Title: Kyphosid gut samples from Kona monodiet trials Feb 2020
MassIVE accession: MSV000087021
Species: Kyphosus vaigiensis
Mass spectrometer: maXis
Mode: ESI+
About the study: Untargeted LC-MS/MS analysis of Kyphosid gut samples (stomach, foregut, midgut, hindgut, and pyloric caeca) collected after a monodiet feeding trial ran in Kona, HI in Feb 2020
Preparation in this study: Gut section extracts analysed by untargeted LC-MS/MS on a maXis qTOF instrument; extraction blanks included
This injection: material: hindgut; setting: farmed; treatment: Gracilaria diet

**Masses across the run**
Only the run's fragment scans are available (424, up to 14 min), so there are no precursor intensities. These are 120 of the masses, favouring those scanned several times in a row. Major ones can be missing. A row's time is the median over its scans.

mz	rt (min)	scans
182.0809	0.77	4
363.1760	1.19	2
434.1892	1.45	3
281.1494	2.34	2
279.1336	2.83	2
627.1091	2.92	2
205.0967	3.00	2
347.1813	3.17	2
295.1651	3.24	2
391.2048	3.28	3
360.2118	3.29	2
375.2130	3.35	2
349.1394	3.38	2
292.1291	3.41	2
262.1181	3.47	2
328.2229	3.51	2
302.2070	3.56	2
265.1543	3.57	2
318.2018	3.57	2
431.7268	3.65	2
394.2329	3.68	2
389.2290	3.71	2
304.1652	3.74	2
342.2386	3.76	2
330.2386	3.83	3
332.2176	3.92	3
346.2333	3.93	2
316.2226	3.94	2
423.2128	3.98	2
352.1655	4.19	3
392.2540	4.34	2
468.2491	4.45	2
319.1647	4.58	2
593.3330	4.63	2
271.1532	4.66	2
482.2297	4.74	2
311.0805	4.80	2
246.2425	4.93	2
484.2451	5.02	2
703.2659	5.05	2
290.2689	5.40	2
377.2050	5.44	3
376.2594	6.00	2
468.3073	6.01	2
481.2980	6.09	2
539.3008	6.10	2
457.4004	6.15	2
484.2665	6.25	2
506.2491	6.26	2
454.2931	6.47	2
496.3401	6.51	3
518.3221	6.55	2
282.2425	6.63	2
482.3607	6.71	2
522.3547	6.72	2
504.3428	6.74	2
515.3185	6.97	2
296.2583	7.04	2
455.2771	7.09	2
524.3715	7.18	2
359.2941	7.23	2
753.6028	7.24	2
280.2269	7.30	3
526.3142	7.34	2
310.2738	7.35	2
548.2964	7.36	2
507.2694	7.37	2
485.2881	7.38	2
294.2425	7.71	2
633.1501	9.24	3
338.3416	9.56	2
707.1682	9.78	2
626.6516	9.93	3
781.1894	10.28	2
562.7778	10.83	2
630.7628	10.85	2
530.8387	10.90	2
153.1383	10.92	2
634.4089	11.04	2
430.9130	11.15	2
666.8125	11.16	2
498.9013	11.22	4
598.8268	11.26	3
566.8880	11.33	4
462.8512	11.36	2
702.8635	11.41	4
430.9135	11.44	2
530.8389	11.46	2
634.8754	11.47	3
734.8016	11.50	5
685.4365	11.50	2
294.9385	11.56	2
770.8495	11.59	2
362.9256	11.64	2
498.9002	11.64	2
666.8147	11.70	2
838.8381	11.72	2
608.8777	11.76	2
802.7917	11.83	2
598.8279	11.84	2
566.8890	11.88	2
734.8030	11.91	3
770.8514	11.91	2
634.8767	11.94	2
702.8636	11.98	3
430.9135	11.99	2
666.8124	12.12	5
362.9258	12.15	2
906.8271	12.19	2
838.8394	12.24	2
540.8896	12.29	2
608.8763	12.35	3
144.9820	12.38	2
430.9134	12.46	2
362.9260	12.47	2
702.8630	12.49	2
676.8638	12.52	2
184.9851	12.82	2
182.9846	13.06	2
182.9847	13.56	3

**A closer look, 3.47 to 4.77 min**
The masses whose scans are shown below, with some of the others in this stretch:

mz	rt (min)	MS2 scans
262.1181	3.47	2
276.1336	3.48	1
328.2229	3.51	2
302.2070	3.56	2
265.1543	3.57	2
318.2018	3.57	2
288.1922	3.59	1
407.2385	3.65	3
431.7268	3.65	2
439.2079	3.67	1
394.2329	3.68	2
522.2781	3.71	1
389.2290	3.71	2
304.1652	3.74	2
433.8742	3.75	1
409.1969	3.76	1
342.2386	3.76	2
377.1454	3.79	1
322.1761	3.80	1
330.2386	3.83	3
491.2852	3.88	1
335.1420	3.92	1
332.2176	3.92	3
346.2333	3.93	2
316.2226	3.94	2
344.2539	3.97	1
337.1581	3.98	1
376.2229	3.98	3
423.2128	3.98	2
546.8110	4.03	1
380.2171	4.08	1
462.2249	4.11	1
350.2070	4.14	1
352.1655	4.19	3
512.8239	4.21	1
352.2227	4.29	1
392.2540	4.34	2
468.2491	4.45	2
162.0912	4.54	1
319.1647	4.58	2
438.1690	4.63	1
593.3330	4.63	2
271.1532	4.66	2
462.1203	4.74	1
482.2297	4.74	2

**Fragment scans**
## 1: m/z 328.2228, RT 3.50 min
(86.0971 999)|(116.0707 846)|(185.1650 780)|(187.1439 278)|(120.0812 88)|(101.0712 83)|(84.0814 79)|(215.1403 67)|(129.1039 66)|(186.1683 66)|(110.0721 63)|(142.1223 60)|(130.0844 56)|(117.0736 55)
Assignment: Likely formula C16H29N3O4 ([M+H]+, ion C16H30N3O4+). Likely class: Carboxylic acids and derivatives.
Chance of each structure for C16H29N3O4 [M+H]+: Ile-Val-Pro, CCC(C)C(N)C(=O)NC(C(=O)N1CCCC1C(=O)O)C(C)C (10%); Val-Ile-Pro, CCC(C)C(NC(=O)C(N)C(C)C)C(=O)N1CCCC1C(=O)O (8%); Leu-Val-Pro, CC(C)CC(N)C(=O)NC(C(=O)N1CCCC1C(=O)O)C(C)C (6%); Val-Leu-Pro, CC(C)CC(NC(=O)C(N)C(C)C)C(=O)N1CCCC1C(=O)O (4%); something else (72%)
Peak assignments: 84.0814: C5H10N+; 86.0971: C5H12N+; 101.0712: C4H9N2O+; 110.0721: C5H8N3+; 116.0707: C5H10NO2+; 120.0812: C8H10N+; 142.1223: C8H16NO+; 185.1650: C10H21N2O+; 187.1439: C9H19N2O2+; 215.1403: C10H19N2O3+

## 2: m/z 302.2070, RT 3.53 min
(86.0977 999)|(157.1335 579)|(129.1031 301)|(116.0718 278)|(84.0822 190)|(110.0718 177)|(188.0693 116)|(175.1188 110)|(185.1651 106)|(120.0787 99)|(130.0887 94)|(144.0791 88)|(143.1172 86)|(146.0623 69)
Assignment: Likely formula C14H27N3O4 ([M+H]+, ion C14H28N3O4+). This scan alone may not settle the call.
Chance of each structure for C14H27N3O4 [M+H]+: Leu-Gly-Ile, CCC(C)C(NC(=O)CNC(=O)C(N)CC(C)C)C(=O)O (12%); Ile-Gly-Ile, CCC(C)C(N)C(=O)NCC(=O)NC(C(=O)O)C(C)CC (11%); Ile-Ala-Val, CCC(C)C(N)C(=O)NC(C)C(=O)NC(C(=O)O)C(C)C (8%); Leu-Val-Ala, CC(C)CC(N)C(=O)NC(C(=O)NC(C)C(=O)O)C(C)C (7%); Val-Ile-Ala, CCC(C)C(NC(=O)C(N)C(C)C)C(=O)NC(C)C(=O)O (6%); something else (56%)
Peak assignments: 110.0718: C5H8N3+; 116.0718: C5H10NO2+; 129.1031: C6H13N2O+; 143.1172: C7H15N2O+; 157.1335: C8H17N2O+; 185.1651: C10H21N2O+

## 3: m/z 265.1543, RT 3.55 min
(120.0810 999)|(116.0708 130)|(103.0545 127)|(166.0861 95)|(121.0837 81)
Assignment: Likely formula C14H20N2O3 ([M+H]+, ion C14H21N2O3+). Likely class: Carboxylic acids and derivatives.
Peak assignments: 103.0545: C8H7+; 116.0708: C5H10NO2+; 120.0810: C8H10N+; 166.0861: C9H12NO2+

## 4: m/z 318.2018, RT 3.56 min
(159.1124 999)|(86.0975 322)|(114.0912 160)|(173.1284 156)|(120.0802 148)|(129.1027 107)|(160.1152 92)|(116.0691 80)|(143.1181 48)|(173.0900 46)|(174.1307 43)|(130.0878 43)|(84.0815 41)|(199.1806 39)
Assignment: Likely formula C14H27N3O5 ([M+H]+, ion C14H28N3O5+). Likely class: Carboxylic acids and derivatives.
Chance of each structure for C14H27N3O5 [M+H]+: Ser-Val-Leu, CC(C)CC(NC(=O)C(NC(=O)C(N)CO)C(C)C)C(=O)O (13%); Ser-Val-Ile, CCC(C)C(NC(=O)C(NC(=O)C(N)CO)C(C)C)C(=O)O (7%); something else (80%)
Peak assignments: 84.0815: C5H10N+; 86.0975: C5H12N+; 114.0912: C6H12NO+; 120.0802: C8H10N+; 129.1027: C6H13N2O+; 143.1181: C7H15N2O+; 159.1124: C7H15N2O2+; 173.1284: C8H17N2O2+

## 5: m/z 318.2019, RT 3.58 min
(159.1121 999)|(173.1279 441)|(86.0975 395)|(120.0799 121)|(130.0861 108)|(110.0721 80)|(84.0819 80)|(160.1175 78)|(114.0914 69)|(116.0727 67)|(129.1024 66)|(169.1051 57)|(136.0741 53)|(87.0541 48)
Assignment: The ion is C14H28N3O5+. This scan alone may not settle the call.

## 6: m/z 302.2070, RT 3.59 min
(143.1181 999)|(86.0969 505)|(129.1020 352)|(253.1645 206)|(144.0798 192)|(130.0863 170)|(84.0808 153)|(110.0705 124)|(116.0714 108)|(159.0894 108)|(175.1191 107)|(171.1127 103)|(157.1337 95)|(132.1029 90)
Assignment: Likely formula C14H27N3O4 ([M+H]+, ion C14H28N3O4+).
Peak assignments: 84.0808: C5H10N+; 86.0969: C5H12N+; 116.0714: C5H10NO2+; 129.1020: C6H13N2O+; 130.0863: C6H12NO2+; 132.1029: C6H14NO2+; 143.1181: C7H15N2O+; 157.1337: C8H17N2O+; 171.1127: C8H15N2O2+

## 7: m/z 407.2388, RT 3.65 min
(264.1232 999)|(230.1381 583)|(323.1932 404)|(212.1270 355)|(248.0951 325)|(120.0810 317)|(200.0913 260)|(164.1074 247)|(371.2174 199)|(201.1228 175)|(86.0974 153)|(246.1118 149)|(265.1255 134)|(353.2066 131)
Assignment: Best ion formula, uncertain: C18H35N2O8+. This ion alone may not settle the call.
Peak assignments: 86.0974: C5H12N+; 120.0810: C8H10N+; 164.1074: C10H14NO+; 200.0913: C9H14NO4+; 201.1228: C9H17N2O3+; 230.1381: C11H20NO4+; 353.2066: C18H29N2O5+; 371.2174: C18H31N2O6+

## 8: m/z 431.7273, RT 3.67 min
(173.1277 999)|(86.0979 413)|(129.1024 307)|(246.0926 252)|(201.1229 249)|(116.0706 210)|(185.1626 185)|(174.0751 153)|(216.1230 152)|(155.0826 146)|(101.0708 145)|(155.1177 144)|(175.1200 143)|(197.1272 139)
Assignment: Small ions: 116.0706 C5H10NO2+, 101.0708 C4H9N2O+.

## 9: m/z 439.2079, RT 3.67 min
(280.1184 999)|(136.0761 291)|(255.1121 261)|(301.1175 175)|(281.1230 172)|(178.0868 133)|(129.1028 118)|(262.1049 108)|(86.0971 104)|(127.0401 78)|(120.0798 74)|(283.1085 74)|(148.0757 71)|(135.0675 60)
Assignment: Small ions: 136.0761 C8H10NO+, 129.1028 C6H13N2O+, 86.0971 C5H12N+.

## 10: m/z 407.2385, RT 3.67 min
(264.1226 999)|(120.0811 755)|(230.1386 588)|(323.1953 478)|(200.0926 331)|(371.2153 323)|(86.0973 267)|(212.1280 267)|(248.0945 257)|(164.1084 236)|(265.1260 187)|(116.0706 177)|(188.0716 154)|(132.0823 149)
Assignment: Best ion formula, uncertain: C18H35N2O8+. This ion alone may not settle the call.
Peak assignments: 86.0973: C5H12N+; 116.0706: C5H10NO2+; 120.0811: C8H10N+; 188.0716: C11H10NO2+; 200.0926: C9H14NO4+; 212.1280: C11H18NO3+; 230.1386: C11H20NO4+

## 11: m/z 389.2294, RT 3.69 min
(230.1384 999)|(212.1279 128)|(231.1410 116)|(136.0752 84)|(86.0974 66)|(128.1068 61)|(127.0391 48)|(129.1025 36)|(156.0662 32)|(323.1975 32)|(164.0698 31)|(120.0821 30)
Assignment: Likely formula C18H32N2O7 ([M+H]+, ion C18H33N2O7+).
Peak assignments: 86.0974: C5H12N+; 127.0391: C6H7O3+; 128.1068: C7H14NO+; 136.0752: C8H10NO+; 212.1279: C11H18NO3+; 230.1384: C11H20NO4+

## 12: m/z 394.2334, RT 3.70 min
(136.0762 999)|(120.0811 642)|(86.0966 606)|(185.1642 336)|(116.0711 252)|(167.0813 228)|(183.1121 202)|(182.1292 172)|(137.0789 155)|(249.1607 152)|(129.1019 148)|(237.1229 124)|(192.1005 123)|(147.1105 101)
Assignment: Likely formula C20H31N3O5 ([M+H]+, ion C20H32N3O5+).
Peak assignments: 86.0966: C5H12N+; 116.0711: C5H10NO2+; 120.0811: C8H10N+; 129.1019: C6H13N2O+; 136.0762: C8H10NO+; 167.0813: C8H11N2O2+; 182.1292: C9H16N3O+; 237.1229: C12H17N2O3+; 249.1607: C14H21N2O2+

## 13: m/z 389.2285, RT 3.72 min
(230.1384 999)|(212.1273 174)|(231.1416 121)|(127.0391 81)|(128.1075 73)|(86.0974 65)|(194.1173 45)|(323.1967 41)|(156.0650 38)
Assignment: Likely formula C18H32N2O7 ([M+H]+, ion C18H33N2O7+).
Peak assignments: 86.0974: C5H12N+; 127.0391: C6H7O3+; 128.1075: C7H14NO+; 194.1173: C11H16NO2+; 230.1384: C11H20NO4+; 323.1967: C17H27N2O4+

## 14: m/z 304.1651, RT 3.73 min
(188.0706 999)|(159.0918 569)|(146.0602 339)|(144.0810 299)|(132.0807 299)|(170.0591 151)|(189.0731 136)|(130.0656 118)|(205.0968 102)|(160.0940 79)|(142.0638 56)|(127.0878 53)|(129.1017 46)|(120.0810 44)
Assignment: Tentatively Val-trp, CC(C)C(N)C(=O)NC(Cc1c[nH]c2ccccc12)C(=O)O or a related isomer (C16H21N3O3, [M+H]+). Likely class: Carboxylic acids and derivatives.
Peak assignments: 120.0810: C8H10N+; 127.0878: C6H11N2O+; 129.1017: C6H13N2O+; 130.0656: C9H8N+; 132.0807: C9H10N+; 144.0810: C10H10N+; 146.0602: C9H8NO+; 159.0918: C10H11N2+; 188.0706: C11H10NO2+; 205.0968: C11H13N2O2+

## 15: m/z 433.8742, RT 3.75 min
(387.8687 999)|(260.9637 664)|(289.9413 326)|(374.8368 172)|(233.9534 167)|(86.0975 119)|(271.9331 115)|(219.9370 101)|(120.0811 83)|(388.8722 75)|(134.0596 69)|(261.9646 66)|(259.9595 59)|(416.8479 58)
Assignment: The ion is C14H10BrClNO2S3+. Likely class: Carboxylic acids and derivatives.
Peak assignments: 134.0596: C8H8NO+; 259.9595: C9H7ClNO2S2+; 271.9331: C10H9BrS2+•; 374.8368: C12H5BrClOS3+; 387.8687: C13H8BrClNS3+; 416.8479: C14H7BrClO2S3+

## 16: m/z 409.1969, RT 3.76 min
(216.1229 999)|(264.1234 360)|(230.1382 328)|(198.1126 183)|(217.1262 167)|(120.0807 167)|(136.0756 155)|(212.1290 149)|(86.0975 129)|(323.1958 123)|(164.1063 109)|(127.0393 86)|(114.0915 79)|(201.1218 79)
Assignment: Best ion formula, uncertain: C20H29N2O7+.
Peak assignments: 86.0975: C5H12N+; 114.0915: C6H12NO+; 120.0807: C8H10N+; 127.0393: C6H7O3+; 136.0756: C8H10NO+; 198.1126: C10H16NO3+; 212.1290: C11H18NO3+; 216.1229: C10H18NO4+; 230.1382: C11H20NO4+; 264.1234: C14H18NO4+; 323.1958: C17H27N2O4+

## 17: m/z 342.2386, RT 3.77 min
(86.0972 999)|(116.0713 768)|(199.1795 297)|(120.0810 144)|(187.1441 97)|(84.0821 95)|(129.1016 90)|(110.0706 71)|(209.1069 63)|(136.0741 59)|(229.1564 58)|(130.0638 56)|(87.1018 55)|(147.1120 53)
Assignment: Tentatively Ile-Ile-Pro, CCC(C)C(N)C(=O)NC(C(=O)N1CCCC1C(=O)O)C(C)CC or a related isomer (C17H31N3O4, [M+H]+). Likely class: Carboxylic acids and derivatives.
Chance of each structure for C17H31N3O4 [M+H]+: Ile-Ile-Pro, CCC(C)C(N)C(=O)NC(C(=O)N1CCCC1C(=O)O)C(C)CC (24%); Ile-Leu-Pro, CCC(C)C(N)C(=O)NC(CC(C)C)C(=O)N1CCCC1C(=O)O (8%); Leu-Ile-Pro, CCC(C)C(NC(=O)C(N)CC(C)C)C(=O)N1CCCC1C(=O)O (5%); Leu-Leu-Pro, CC(C)CC(N)C(=O)NC(CC(C)C)C(=O)N1CCCC1C(=O)O (5%); something else (58%)
Peak assignments: 86.0972: C5H12N+; 110.0706: C5H8N3+; 116.0713: C5H10NO2+; 120.0810: C8H10N+; 129.1016: C6H13N2O+; 187.1441: C9H19N2O2+; 229.1564: C11H21N2O3+

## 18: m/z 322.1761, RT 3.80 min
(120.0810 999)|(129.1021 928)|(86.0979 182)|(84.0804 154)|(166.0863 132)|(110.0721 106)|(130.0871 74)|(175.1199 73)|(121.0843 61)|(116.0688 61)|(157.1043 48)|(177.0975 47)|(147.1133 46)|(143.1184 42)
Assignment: Likely formula C16H23N3O4 ([M+H]+, ion C16H24N3O4+).
Peak assignments: 84.0804: C5H10N+; 110.0721: C5H8N3+; 120.0810: C8H10N+; 129.1021: C6H13N2O+; 130.0871: C6H12NO2+; 143.1184: C7H15N2O+; 147.1133: C6H15N2O2+; 166.0863: C9H12NO2+

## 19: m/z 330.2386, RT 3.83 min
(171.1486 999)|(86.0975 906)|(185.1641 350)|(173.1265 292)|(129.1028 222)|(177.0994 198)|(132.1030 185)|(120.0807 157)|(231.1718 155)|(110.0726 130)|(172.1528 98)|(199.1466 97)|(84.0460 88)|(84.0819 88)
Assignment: Likely formula C16H31N3O4 ([M+H]+, ion C16H32N3O4+). This scan alone may not settle the call.
Peak assignments: 84.0819: C5H10N+; 86.0975: C5H12N+; 120.0807: C8H10N+; 129.1028: C6H13N2O+; 132.1030: C6H14NO2+; 231.1718: C11H23N2O3+

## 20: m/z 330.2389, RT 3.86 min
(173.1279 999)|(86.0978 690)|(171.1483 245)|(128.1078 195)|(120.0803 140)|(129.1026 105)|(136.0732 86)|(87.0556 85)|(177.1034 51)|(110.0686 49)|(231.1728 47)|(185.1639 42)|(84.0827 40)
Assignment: Likely formula C16H31N3O4 ([M+H]+, ion C16H32N3O4+). This scan alone may not settle the call.
Peak assignments: 87.0556: C3H7N2O+; 120.0803: C8H10N+; 128.1078: C7H14NO+; 129.1026: C6H13N2O+; 173.1279: C8H17N2O2+; 177.1034: C10H13N2O+

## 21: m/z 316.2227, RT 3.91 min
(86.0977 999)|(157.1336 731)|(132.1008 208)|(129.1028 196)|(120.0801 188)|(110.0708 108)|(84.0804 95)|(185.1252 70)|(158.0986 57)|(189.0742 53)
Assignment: The ion is C15H30N3O4+. This scan alone may not settle the call.

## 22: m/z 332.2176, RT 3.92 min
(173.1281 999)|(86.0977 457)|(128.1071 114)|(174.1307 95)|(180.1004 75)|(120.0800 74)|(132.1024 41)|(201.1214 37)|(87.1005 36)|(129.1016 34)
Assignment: Likely formula C15H29N3O5 ([M+H]+, ion C15H30N3O5+). This scan alone may not settle the call.
Chance of each structure for C15H29N3O5 [M+H]+: Ile-Ser-Ile, CCC(C)C(N)C(=O)NC(CO)C(=O)NC(C(=O)O)C(C)CC (10%); Leu-Ser-Leu, CC(C)CC(N)C(=O)NC(CO)C(=O)NC(CC(C)C)C(=O)O (5%); Ile-Ser-Leu, CCC(C)C(N)C(=O)NC(CO)C(=O)NC(CC(C)C)C(=O)O (4%); Leu-Ser-Ile, CCC(C)C(NC(=O)C(CO)NC(=O)C(N)CC(C)C)C(=O)O (4%); something else (77%)
Peak assignments: 128.1071: C7H14NO+; 132.1024: C6H14NO2+; 173.1281: C8H17N2O2+

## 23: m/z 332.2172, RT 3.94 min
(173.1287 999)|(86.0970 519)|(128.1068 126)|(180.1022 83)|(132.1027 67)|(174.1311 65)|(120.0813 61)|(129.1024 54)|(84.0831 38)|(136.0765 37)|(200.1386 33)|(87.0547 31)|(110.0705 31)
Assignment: Likely formula C15H29N3O5 ([M+H]+, ion C15H30N3O5+). Likely class: Carboxylic acids and derivatives.
Chance of each structure for C15H29N3O5 [M+H]+: Ser-Ile-Ile, CCC(C)C(NC(=O)C(NC(=O)C(N)CO)C(C)CC)C(=O)O (16%); Ser-Ile-Leu, CCC(C)C(NC(=O)C(N)CO)C(=O)NC(CC(C)C)C(=O)O (10%); Ser-Leu-Leu, CC(C)CC(NC(=O)C(CC(C)C)NC(=O)C(N)CO)C(=O)O (4%); Ser-Leu-Ile, CCC(C)C(NC(=O)C(CC(C)C)NC(=O)C(N)CO)C(=O)O (4%); something else (66%)
Peak assignments: 86.0970: C5H12N+; 120.0813: C8H10N+; 128.1068: C7H14NO+; 129.1024: C6H13N2O+; 132.1027: C6H14NO2+; 173.1287: C8H17N2O2+; 180.1022: C10H14NO2+

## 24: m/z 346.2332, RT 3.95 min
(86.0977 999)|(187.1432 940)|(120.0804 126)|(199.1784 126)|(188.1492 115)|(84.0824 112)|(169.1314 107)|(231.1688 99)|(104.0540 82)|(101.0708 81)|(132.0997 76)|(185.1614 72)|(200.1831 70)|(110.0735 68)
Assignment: The ion is C16H32N3O5+. This scan alone may not settle the call.

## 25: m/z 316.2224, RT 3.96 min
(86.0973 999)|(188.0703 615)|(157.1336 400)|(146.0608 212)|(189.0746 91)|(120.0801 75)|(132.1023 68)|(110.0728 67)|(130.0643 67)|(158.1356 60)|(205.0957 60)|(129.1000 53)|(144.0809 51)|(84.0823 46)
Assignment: Likely formula C15H29N3O4 ([M+H]+, ion C15H30N3O4+).
Chance of each structure for C15H29N3O4 [M+H]+: Leu-Ala-Leu, CC(C)CC(N)C(=O)NC(C)C(=O)NC(CC(C)C)C(=O)O (13%); Leu-Ala-Ile, CCC(C)C(NC(=O)C(C)NC(=O)C(N)CC(C)C)C(=O)O (4%); Ile-Ala-Leu, CCC(C)C(N)C(=O)NC(C)C(=O)NC(CC(C)C)C(=O)O (4%); Ile-Ala-Ile, CCC(C)C(N)C(=O)NC(C)C(=O)NC(C(=O)O)C(C)CC (3%); something else (76%)
Peak assignments: 86.0973: C5H12N+; 120.0801: C8H10N+; 132.1023: C6H14NO2+; 144.0809: C10H10N+; 146.0608: C9H8NO+; 157.1336: C8H17N2O+

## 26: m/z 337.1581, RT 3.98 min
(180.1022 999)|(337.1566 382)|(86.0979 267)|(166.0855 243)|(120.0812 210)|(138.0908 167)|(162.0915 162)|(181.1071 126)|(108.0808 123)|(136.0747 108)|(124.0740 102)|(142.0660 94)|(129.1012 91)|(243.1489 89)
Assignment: Best ion formula, uncertain: C17H25N2O3S+.
Peak assignments: 108.0808: C7H10N+; 120.0812: C8H10N+; 138.0908: C8H12NO+; 142.0660: C10H8N+; 162.0915: C10H12NO+; 180.1022: C10H14NO2+; 243.1489: C15H19N2O+; 337.1566: C17H25N2O3S+ (precursor)

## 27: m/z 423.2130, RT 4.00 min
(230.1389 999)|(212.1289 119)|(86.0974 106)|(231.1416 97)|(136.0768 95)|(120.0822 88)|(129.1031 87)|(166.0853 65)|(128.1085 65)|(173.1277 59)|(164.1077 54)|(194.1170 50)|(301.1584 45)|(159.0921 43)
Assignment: Small ions: 164.1077 C10H14NO+, 136.0768 C8H10NO+, 129.1031 C6H13N2O+, 86.0974 C5H12N+.

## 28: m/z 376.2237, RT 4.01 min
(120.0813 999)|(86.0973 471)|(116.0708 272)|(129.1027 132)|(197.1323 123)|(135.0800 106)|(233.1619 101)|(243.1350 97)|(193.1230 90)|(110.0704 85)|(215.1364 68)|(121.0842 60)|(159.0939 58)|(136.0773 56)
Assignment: Candidate ion formulas, none certain: C20H30N3O4+, score 0.10. Small ions: 129.1027 C6H13N2O+, 120.0813 C8H10N+, 116.0708 C5H10NO2+, 86.0973 C5H12N+.

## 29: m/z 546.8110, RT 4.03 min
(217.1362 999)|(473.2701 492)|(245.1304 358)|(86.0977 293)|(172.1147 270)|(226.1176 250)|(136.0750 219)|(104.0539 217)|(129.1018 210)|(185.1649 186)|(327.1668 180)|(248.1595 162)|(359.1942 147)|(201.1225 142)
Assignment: Not annotated.

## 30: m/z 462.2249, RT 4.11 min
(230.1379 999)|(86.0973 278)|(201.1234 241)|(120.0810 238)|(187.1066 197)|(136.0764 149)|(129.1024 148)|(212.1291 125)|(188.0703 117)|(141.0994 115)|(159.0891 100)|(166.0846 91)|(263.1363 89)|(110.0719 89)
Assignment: Small ions: 136.0764 C8H10NO+, 120.0810 C8H10N+, 86.0973 C5H12N+.

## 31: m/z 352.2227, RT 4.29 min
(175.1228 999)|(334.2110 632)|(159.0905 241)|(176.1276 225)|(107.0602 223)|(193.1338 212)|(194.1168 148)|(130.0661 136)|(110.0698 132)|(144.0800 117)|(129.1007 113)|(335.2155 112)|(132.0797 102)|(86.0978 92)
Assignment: Small ions: 130.0661 C9H8N+, 107.0602 C6H7N2+.

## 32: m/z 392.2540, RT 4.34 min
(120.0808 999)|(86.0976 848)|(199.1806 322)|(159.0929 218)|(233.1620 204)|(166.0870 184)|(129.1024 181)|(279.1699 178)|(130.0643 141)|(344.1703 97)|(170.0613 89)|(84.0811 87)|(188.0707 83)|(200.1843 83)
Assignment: Likely formula C21H33N3O4 ([M+H]+, ion C21H34N3O4+).
Chance of each structure for C21H33N3O4 [M+H]+: Leu-Leu-Phe, CC(C)CC(N)C(=O)NC(CC(C)C)C(=O)NC(Cc1ccccc1)C(=O)O (8%); Ile-Leu-Phe, CCC(C)C(N)C(=O)NC(CC(C)C)C(=O)NC(Cc1ccccc1)C(=O)O (4%); Leu-Ile-Phe, CCC(C)C(NC(=O)C(N)CC(C)C)C(=O)NC(Cc1ccccc1)C(=O)O (3%); something else (85%)
Peak assignments: 84.0811: C5H10N+; 86.0976: C5H12N+; 120.0808: C8H10N+; 129.1024: C6H13N2O+; 159.0929: C10H11N2+; 166.0870: C9H12NO2+; 170.0613: C11H8NO+; 188.0707: C11H10NO2+; 199.1806: C11H23N2O+; 279.1699: C15H23N2O3+

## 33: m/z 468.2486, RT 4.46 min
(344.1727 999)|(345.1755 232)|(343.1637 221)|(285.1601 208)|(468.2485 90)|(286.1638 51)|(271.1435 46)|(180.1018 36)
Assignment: The ion is C26H34N3O5+. Possibly formed in the source.
Peak assignments: 271.1435: C16H19N2O2+; 285.1601: C17H21N2O2+; 344.1727: C19H24N2O4+•; 468.2485: C26H34N3O5+ (precursor)

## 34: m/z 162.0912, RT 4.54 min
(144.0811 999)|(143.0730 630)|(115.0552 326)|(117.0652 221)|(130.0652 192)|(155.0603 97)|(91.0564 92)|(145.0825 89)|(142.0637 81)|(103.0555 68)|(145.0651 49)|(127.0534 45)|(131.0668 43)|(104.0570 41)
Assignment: [M+H]+ of C10H11NO, probably Indole-3-ethanol, OCCc1c[nH]c2ccccc12. Likely class: Indoles and derivatives.
Chance of each structure for C10H11NO [M+H]+: Indole-3-ethanol, OCCc1c[nH]c2ccccc12 (77%); something else (23%)
Peak assignments: 115.0552: C9H7+; 130.0652: C9H8N+ indolylmethyl (quinolinium); 143.0730: C10H9N+•; 144.0811: C10H10N+; 145.0651: C10H9O+

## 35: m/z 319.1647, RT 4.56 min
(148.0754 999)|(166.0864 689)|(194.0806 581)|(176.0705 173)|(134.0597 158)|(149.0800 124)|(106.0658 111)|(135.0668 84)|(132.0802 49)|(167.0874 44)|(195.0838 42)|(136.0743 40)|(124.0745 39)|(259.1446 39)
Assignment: Likely formula C17H22N2O4 ([M+H]+, ion C17H23N2O4+).
Peak assignments: 106.0658: C7H8N+; 132.0802: C9H10N+; 134.0597: C8H8NO+; 148.0754: C9H10NO+; 166.0864: C9H12NO2+; 176.0705: C10H10NO2+; 194.0806: C10H12NO3+

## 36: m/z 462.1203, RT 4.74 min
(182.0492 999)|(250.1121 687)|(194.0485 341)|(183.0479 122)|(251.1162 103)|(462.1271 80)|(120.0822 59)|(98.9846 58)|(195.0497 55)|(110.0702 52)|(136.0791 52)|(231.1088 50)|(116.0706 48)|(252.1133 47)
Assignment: [M+H]+ of C16H24N5O7PS, probably 2-methylthio-N(6)-dimethylallyladenine 5'-monophosphate, CSc1nc(NCC=C(C)C)c2ncn(C3OC(COP(=O)(O)O)C(O)C3O)c2n1. Likely class: Purine nucleotides.
Chance of each structure for C16H24N5O7PS [M+H]+: 2-methylthio-N(6)-dimethylallyladenine 5'-monophosphate, CSc1nc(NCC=C(C)C)c2ncn(C3OC(COP(=O)(O)O)C(O)C3O)c2n1 (74%); something else (26%)
Peak assignments: 98.9846: H4O4P+; 116.0706: C5H10NO2+; 136.0791: C5H14NOS+; 183.0479: C9H11O2S+; 462.1271: C16H25N5O7PS+ (precursor)

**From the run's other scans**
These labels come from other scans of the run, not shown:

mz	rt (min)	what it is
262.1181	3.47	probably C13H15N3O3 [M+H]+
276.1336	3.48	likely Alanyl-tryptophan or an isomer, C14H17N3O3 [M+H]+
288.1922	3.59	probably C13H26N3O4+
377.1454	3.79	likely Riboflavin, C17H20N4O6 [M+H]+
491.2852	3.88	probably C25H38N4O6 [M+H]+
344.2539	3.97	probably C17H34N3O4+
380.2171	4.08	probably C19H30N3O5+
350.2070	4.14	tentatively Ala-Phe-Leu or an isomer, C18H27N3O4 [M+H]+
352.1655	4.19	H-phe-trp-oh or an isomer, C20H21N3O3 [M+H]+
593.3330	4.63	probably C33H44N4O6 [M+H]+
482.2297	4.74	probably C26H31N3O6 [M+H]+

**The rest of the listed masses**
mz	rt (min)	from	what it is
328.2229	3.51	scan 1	probably C16H29N3O4 [M+H]+
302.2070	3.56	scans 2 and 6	probably C14H27N3O4 [M+H]+
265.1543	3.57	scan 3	probably C14H20N2O3 [M+H]+
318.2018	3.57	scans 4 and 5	probably C14H27N3O5 [M+H]+
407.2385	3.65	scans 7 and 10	tentatively C18H35N2O8+
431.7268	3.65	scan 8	no label
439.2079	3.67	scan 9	no label
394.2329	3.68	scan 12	probably C20H31N3O5 [M+H]+
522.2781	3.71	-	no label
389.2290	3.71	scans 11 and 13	probably C18H32N2O7 [M+H]+
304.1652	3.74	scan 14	tentatively Val-trp or an isomer, C16H21N3O3 [M+H]+
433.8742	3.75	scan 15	C14H10BrClNO2S3+
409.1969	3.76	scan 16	tentatively C20H29N2O7+
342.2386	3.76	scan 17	tentatively Ile-Ile-Pro or an isomer, C17H31N3O4 [M+H]+
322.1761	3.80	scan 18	probably C16H23N3O4 [M+H]+
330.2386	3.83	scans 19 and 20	probably C16H31N3O4 [M+H]+
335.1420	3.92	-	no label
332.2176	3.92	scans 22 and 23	probably C15H29N3O5 [M+H]+
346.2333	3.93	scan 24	probably C16H32N3O5+
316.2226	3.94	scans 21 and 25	probably C15H29N3O4 [M+H]+
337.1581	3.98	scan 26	tentatively C17H25N2O3S+
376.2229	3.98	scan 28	no label
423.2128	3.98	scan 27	no label
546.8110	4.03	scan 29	no label
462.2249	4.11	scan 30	no label
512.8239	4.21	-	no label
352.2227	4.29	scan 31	no label
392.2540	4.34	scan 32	probably C21H33N3O4 [M+H]+
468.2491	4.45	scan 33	probably C26H34N3O5+
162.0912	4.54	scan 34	likely Indole-3-ethanol, C10H11NO [M+H]+
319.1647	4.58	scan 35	probably C17H22N2O4 [M+H]+
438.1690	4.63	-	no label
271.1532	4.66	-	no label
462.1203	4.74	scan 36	likely 2-methylthio-N(6)-dimethylallyladenine 5'-monophosphate, C16H24N5O7PS [M+H]+